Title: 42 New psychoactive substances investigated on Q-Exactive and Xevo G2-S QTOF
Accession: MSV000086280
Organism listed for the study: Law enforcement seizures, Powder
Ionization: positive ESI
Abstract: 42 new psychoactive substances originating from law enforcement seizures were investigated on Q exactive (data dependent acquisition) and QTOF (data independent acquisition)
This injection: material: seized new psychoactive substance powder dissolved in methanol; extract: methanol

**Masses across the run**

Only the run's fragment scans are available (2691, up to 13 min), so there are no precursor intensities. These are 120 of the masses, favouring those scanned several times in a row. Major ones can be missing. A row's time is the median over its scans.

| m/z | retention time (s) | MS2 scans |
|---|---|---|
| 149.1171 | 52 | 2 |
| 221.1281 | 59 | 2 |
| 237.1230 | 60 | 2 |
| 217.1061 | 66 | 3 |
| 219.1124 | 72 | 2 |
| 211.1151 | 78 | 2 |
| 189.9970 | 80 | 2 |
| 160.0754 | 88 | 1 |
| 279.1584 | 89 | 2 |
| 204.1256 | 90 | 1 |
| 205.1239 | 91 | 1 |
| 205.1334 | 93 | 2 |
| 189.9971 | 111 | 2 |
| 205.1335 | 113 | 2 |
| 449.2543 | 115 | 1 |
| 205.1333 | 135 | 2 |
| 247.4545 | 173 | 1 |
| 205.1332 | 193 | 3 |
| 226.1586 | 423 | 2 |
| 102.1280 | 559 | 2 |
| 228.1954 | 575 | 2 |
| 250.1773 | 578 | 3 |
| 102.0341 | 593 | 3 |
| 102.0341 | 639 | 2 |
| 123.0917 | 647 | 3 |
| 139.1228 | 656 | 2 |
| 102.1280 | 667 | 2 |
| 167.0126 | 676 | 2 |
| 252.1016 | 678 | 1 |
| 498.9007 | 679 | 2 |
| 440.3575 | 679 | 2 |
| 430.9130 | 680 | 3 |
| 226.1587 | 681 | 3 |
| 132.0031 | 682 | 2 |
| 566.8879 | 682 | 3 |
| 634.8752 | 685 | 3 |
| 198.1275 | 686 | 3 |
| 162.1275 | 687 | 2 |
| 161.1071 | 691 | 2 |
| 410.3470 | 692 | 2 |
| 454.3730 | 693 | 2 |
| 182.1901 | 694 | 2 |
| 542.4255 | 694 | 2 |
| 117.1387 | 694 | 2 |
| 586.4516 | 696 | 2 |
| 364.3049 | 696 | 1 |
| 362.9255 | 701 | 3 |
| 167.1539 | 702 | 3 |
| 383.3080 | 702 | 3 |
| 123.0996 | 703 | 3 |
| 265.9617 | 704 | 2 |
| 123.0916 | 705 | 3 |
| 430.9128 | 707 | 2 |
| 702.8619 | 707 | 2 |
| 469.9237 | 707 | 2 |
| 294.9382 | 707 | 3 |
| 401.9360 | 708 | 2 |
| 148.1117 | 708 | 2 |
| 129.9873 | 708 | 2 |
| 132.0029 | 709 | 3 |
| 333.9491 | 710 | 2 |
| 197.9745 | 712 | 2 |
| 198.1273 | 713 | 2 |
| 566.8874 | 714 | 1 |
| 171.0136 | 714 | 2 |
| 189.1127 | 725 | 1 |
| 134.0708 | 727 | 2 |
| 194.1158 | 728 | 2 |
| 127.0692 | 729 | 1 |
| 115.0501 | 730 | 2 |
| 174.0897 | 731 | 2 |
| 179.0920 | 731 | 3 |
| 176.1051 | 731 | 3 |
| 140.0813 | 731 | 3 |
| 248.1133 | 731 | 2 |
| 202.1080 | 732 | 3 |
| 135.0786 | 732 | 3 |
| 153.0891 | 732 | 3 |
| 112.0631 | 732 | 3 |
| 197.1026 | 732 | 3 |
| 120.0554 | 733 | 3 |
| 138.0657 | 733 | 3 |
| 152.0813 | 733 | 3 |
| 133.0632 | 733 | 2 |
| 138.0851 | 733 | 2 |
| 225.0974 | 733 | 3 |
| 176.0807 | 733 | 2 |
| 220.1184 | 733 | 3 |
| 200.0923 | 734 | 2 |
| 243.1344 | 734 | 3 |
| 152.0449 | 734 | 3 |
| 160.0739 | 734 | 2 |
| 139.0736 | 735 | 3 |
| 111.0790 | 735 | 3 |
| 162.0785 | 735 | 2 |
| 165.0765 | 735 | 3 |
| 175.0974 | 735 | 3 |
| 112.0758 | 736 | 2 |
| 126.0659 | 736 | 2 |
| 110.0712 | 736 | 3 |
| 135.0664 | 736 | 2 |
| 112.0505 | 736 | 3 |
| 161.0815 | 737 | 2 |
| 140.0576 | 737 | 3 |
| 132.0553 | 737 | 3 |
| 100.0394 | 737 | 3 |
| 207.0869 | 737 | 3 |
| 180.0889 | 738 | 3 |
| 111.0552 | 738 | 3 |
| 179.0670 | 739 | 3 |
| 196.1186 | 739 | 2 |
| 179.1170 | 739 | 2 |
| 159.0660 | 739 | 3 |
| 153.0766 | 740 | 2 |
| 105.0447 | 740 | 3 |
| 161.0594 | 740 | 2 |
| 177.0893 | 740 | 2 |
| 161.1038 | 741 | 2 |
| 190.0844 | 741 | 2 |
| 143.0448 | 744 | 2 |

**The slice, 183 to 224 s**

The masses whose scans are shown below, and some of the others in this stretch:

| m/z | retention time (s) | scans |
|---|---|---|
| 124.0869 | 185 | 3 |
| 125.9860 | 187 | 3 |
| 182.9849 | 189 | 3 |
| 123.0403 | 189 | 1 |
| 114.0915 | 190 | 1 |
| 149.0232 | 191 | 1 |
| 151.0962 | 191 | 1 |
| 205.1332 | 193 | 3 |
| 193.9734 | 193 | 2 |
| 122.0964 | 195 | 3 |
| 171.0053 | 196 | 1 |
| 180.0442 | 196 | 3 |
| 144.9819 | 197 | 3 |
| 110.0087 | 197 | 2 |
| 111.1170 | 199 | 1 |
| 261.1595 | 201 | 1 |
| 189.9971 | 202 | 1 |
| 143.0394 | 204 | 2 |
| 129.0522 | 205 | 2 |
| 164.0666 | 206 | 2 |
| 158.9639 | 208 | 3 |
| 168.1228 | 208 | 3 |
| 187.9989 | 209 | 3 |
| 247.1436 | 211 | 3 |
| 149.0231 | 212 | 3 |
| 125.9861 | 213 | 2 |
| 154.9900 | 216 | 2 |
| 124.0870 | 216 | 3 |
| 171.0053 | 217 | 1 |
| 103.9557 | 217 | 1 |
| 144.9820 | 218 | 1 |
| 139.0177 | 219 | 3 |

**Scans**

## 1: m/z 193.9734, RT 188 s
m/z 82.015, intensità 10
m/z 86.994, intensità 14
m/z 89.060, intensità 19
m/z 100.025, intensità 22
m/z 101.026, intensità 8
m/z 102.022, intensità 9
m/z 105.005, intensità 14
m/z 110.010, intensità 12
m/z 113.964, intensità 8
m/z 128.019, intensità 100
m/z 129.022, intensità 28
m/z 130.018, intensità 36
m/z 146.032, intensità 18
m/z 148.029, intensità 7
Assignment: No formula scored well. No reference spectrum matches.

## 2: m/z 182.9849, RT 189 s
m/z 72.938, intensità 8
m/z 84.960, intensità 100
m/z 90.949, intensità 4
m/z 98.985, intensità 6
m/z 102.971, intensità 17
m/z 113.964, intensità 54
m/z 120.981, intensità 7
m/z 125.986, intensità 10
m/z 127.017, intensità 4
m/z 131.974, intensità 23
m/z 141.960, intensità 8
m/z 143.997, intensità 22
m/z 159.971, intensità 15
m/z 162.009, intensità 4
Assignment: Reads as inorganic or metal-containing ion. Confidence 0.80.

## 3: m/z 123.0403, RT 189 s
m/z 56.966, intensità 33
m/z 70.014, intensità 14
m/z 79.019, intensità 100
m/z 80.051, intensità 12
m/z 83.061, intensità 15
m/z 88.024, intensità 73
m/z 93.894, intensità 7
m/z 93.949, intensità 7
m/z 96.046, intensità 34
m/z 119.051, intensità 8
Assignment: No formula scored well. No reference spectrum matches.

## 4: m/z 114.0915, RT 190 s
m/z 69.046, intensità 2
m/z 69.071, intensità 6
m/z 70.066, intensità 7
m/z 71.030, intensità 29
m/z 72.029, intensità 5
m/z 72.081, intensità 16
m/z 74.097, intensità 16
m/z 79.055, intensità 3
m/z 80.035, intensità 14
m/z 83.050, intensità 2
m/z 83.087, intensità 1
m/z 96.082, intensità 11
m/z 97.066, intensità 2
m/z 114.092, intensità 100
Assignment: C6H12NO+; most likely C6H11NO as [M+H]+. No structure assigned. Confidence 0.98.
Annotated peaks:
  114.092: precursor
  97.066: C6H9O+ (NH3 lost)
  96.082: C6H10N+ (H2O lost)
  83.050: C5H7O+ (CH5N lost)
  79.055: C6H7+ (H2O + NH3 lost)
  72.081: C4H10N+ (C2H2O lost)
  70.066: C4H8N+ (C2H4O lost)
  69.071: C5H9+ (CH3NO lost)
Possible structures for C6H11NO [M+H]+ (probability):
  Caprolactam, OC1=NCCCCC1 0.39
  azepan-4-one, O=C1CCCNCC1 0.03
  2-Acetylpyrrolidine, CC(=O)C1CCCN1 0.03
  none of these 0.55

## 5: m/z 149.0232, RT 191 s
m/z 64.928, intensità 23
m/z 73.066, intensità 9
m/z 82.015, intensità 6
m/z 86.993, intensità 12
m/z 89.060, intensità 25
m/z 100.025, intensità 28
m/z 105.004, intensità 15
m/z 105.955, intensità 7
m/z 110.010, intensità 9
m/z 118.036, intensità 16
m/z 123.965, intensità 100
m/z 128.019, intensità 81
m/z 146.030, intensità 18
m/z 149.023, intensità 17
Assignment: No formula scored well. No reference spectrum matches.

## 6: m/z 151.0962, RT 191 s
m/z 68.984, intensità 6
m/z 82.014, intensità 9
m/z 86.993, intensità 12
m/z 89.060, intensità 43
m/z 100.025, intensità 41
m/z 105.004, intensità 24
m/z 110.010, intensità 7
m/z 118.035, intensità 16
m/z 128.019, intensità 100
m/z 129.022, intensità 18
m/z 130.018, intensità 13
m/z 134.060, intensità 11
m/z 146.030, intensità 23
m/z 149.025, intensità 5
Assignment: Composition C6H15O4+; not identified further. Some main peaks are unassigned, so the spectrum may be mixed.

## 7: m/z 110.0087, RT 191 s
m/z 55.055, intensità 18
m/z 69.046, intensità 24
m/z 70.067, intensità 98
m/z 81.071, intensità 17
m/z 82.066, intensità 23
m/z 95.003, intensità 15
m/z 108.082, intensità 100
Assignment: No formula scored well. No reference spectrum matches.

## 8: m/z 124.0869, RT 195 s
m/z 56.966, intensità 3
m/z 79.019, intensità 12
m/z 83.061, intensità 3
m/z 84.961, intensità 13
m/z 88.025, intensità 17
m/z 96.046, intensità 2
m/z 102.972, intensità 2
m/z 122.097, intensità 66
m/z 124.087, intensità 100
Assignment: Low-mass fragments fit 83.061 C4H7N2+. No formula scored well. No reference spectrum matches.

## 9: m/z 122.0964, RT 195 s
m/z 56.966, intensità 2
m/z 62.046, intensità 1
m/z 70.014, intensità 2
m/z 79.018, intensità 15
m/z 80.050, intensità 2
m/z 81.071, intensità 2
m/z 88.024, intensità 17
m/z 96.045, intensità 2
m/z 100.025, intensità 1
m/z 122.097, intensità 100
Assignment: Composition C8H12N+; not identified further. A better scan would help confirm this.

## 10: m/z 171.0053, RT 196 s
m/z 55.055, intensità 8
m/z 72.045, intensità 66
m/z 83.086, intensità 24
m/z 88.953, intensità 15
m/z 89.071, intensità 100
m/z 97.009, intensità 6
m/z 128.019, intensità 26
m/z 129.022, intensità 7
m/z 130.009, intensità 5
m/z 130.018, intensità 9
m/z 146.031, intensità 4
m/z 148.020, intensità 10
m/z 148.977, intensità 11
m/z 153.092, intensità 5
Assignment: No formula scored well. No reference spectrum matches.

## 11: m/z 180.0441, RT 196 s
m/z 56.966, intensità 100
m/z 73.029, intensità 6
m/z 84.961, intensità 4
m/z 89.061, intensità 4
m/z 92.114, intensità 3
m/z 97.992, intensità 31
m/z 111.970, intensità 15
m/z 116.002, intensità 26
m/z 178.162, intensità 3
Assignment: Reads as calcium adduct ion (CaC6H10N3O+). Confidence 0.90.

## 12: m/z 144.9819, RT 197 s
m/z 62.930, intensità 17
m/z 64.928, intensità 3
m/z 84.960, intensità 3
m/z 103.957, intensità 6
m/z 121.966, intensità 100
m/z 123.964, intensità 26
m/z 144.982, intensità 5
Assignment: Reads as inorganic or metal-containing ion. Confidence 0.80.

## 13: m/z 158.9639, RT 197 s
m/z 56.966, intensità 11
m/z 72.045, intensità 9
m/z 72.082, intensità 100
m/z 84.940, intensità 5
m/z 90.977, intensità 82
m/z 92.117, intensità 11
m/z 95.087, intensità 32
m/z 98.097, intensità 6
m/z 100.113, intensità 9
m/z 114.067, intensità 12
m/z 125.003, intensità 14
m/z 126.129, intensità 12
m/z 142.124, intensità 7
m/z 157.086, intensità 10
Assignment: No formula scored well. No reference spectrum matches.

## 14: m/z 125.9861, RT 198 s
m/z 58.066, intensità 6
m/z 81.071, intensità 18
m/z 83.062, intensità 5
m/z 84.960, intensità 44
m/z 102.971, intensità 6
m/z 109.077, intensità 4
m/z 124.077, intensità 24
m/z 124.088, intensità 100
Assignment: No formula scored well. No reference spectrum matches.

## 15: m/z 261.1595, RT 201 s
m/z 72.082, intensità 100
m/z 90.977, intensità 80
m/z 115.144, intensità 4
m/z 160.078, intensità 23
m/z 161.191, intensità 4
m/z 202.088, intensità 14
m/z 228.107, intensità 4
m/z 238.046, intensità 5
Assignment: C15H21N2O2+; most likely C15H20N2O2 as [M+H]+. No structure assigned. Confidence 0.95. Class: Indoles and derivatives.
Annotated peaks:
  202.088: C12H12NO2+ (C3H9N lost)
  160.078: C10H10NO+ (C5H11NO lost)
  72.082: C4H10N+ (C11H11NO2 lost)
Possible structures for C15H20N2O2 [M+H]+ (probability):
  4-AcO-MET, CCN(C)CCc1c[nH]c2cccc(OC(C)=O)c12 0.31
  none of these 0.69

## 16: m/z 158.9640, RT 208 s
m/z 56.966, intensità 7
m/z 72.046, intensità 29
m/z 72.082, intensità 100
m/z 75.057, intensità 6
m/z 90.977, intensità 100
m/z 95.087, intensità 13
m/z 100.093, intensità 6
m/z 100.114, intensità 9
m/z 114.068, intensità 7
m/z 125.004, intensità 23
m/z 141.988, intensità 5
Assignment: No formula scored well. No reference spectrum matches.

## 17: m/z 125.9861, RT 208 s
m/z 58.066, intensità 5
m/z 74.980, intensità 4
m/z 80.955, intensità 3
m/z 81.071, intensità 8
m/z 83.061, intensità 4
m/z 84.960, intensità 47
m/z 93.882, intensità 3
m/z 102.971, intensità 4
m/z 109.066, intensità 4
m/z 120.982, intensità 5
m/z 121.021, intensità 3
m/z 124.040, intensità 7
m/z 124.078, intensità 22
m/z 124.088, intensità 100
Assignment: No formula scored well. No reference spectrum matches.

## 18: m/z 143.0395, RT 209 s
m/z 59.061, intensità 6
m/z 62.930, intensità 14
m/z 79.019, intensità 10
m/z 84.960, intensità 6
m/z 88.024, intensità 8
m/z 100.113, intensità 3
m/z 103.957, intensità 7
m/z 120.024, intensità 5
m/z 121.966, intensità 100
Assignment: No formula scored well. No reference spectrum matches.

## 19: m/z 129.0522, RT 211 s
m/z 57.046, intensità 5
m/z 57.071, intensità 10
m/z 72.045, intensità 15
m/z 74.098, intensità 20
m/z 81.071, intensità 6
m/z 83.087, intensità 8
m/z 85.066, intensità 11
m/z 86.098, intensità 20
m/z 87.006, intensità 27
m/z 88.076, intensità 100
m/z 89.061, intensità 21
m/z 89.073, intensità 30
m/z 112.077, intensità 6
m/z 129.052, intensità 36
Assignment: Mass differences fit C3H6 to 87.006. Low-mass fragments fit 89.061 C4H9O2+, 57.071 C4H9+. Possible markers: 89.061 (polyethylene glycol unit). No formula scored well. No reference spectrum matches.

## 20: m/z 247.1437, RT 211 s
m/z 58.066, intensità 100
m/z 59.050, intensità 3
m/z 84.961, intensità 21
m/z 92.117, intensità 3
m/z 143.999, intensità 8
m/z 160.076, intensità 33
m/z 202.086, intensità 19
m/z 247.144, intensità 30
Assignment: Composition C14H19N2O2+; not identified further. Confidence 0.98. Class: Indoles and derivatives.
Annotated peaks:
  247.144: precursor
  202.086: C12H12NO2+ (C2H7N lost)
  160.076: C10H10NO+ (C4H9NO lost)
  58.066: C3H8N+ (C11H11NO2 lost)

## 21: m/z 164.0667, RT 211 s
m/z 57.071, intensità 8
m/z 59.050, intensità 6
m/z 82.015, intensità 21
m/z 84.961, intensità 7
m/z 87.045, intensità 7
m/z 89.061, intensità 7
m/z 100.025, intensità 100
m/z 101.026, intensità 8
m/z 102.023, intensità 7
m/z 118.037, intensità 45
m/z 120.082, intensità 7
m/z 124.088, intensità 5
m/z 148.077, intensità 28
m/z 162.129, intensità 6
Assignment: Reads as magnesium adduct ion (MgC6H10N3O+). A better scan would help confirm this. Confidence 0.88.

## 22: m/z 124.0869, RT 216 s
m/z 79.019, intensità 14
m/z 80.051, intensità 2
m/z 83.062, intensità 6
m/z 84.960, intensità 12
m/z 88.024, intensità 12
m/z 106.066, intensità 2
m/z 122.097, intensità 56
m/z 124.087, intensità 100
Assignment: Low-mass fragments fit 83.062 C4H7N2+. No formula scored well. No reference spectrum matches.

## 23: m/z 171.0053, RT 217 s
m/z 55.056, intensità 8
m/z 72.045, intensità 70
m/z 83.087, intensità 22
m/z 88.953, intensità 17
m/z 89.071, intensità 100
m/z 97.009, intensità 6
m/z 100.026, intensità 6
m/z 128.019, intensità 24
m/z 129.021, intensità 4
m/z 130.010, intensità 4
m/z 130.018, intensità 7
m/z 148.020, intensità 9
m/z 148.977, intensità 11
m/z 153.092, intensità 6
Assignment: No formula scored well. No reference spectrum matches.

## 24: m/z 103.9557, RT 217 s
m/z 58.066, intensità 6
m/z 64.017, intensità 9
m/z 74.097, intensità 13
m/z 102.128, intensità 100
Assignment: No formula scored well. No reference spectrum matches.

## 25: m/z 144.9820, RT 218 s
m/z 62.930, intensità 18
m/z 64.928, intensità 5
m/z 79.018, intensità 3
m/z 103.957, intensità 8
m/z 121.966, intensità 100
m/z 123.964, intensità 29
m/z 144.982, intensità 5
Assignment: Reads as inorganic or metal-containing ion. Confidence 0.80.

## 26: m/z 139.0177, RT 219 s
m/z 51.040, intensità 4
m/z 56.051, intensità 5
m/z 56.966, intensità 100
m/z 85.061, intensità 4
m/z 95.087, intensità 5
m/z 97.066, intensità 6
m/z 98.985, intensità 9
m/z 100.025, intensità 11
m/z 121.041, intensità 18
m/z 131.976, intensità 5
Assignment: Reads as calcium adduct ion (CaC4H7N2O+). A better scan would help confirm this. Confidence 0.90.

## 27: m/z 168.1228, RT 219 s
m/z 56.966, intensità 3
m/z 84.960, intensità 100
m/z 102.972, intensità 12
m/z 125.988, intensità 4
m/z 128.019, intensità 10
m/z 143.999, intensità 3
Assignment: Composition C6H18NO4+; not identified further. Some main peaks are unassigned, so the spectrum may be mixed.

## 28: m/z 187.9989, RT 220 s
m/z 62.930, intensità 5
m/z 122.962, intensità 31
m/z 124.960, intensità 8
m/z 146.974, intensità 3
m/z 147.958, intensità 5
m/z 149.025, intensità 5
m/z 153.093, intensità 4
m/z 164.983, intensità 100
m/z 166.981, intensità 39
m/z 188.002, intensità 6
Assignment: Reads as inorganic or metal-containing ion. Confidence 0.80.

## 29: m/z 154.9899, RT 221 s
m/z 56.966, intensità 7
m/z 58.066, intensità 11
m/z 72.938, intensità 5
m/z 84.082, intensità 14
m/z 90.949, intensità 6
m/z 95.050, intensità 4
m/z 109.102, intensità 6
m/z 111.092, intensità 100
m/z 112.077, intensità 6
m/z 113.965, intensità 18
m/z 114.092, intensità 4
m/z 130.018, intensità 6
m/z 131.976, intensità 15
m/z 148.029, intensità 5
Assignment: No formula scored well. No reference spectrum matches.

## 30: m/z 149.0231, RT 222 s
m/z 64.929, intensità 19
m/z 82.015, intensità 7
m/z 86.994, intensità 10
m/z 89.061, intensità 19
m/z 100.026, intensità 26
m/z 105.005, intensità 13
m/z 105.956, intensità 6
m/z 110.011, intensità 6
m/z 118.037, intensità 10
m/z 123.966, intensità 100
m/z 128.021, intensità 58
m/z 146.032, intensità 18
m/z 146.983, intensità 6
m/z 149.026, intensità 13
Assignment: No formula scored well. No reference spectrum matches.

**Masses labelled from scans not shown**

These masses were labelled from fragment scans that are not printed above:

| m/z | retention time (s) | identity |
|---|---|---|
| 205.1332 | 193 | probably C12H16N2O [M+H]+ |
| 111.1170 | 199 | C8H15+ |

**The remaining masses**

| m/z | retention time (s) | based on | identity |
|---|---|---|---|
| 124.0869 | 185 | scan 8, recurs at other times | unknown (perhaps background, or a peak's tail) |
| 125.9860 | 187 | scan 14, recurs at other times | unknown (perhaps background, or a peak's tail) |
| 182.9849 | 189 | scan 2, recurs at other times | probably an inorganic or metal-containing ion (perhaps background, or a peak's tail) |
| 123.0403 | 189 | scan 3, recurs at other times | unknown (perhaps background, or a peak's tail) |
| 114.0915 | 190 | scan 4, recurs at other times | probably C6H11NO [M+H]+ (perhaps background, or a peak's tail) |
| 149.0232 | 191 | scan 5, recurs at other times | unknown (perhaps background, or a peak's tail) |
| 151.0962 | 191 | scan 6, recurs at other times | probably C6H15O4+ (the spectrum may be mixed) (perhaps background, or a peak's tail) |
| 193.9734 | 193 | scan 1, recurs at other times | unknown (perhaps background, or a peak's tail) |
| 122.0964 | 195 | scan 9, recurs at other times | probably C8H12N+ (perhaps background, or a peak's tail) |
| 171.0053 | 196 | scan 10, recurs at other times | unknown (perhaps background, or a peak's tail) |
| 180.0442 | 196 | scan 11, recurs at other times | probably a calcium adduct ion (perhaps background, or a peak's tail) |
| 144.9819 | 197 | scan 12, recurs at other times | probably an inorganic or metal-containing ion (perhaps background, or a peak's tail) |
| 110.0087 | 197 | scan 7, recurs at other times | unknown (perhaps background, or a peak's tail) |
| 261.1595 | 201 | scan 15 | probably C15H20N2O2 [M+H]+ |
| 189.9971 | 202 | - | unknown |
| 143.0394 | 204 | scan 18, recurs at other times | unknown (perhaps background, or a peak's tail) |
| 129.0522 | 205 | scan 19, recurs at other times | unknown (perhaps background, or a peak's tail) |
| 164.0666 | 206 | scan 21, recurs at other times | probably a magnesium adduct ion (perhaps background, or a peak's tail) |
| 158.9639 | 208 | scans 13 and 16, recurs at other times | unknown (perhaps background, or a peak's tail) |
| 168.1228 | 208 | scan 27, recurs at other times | probably C6H18NO4+ (the spectrum may be mixed) (perhaps background, or a peak's tail) |
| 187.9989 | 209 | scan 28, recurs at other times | probably an inorganic or metal-containing ion (perhaps background, or a peak's tail) |
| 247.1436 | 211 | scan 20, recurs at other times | C14H19N2O2+ (perhaps background, or a peak's tail) |
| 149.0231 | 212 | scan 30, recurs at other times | unknown (perhaps background, or a peak's tail) |
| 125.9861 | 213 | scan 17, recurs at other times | unknown (perhaps background, or a peak's tail) |
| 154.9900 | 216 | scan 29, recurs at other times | unknown (perhaps background, or a peak's tail) |
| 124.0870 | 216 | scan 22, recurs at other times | unknown (perhaps background, or a peak's tail) |
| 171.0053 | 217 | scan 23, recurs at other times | unknown (perhaps background, or a peak's tail) |
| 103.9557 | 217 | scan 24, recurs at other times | unknown (perhaps background, or a peak's tail) |
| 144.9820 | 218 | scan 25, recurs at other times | probably an inorganic or metal-containing ion (perhaps background, or a peak's tail) |
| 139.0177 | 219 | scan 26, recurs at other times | probably a calcium adduct ion (perhaps background, or a peak's tail) |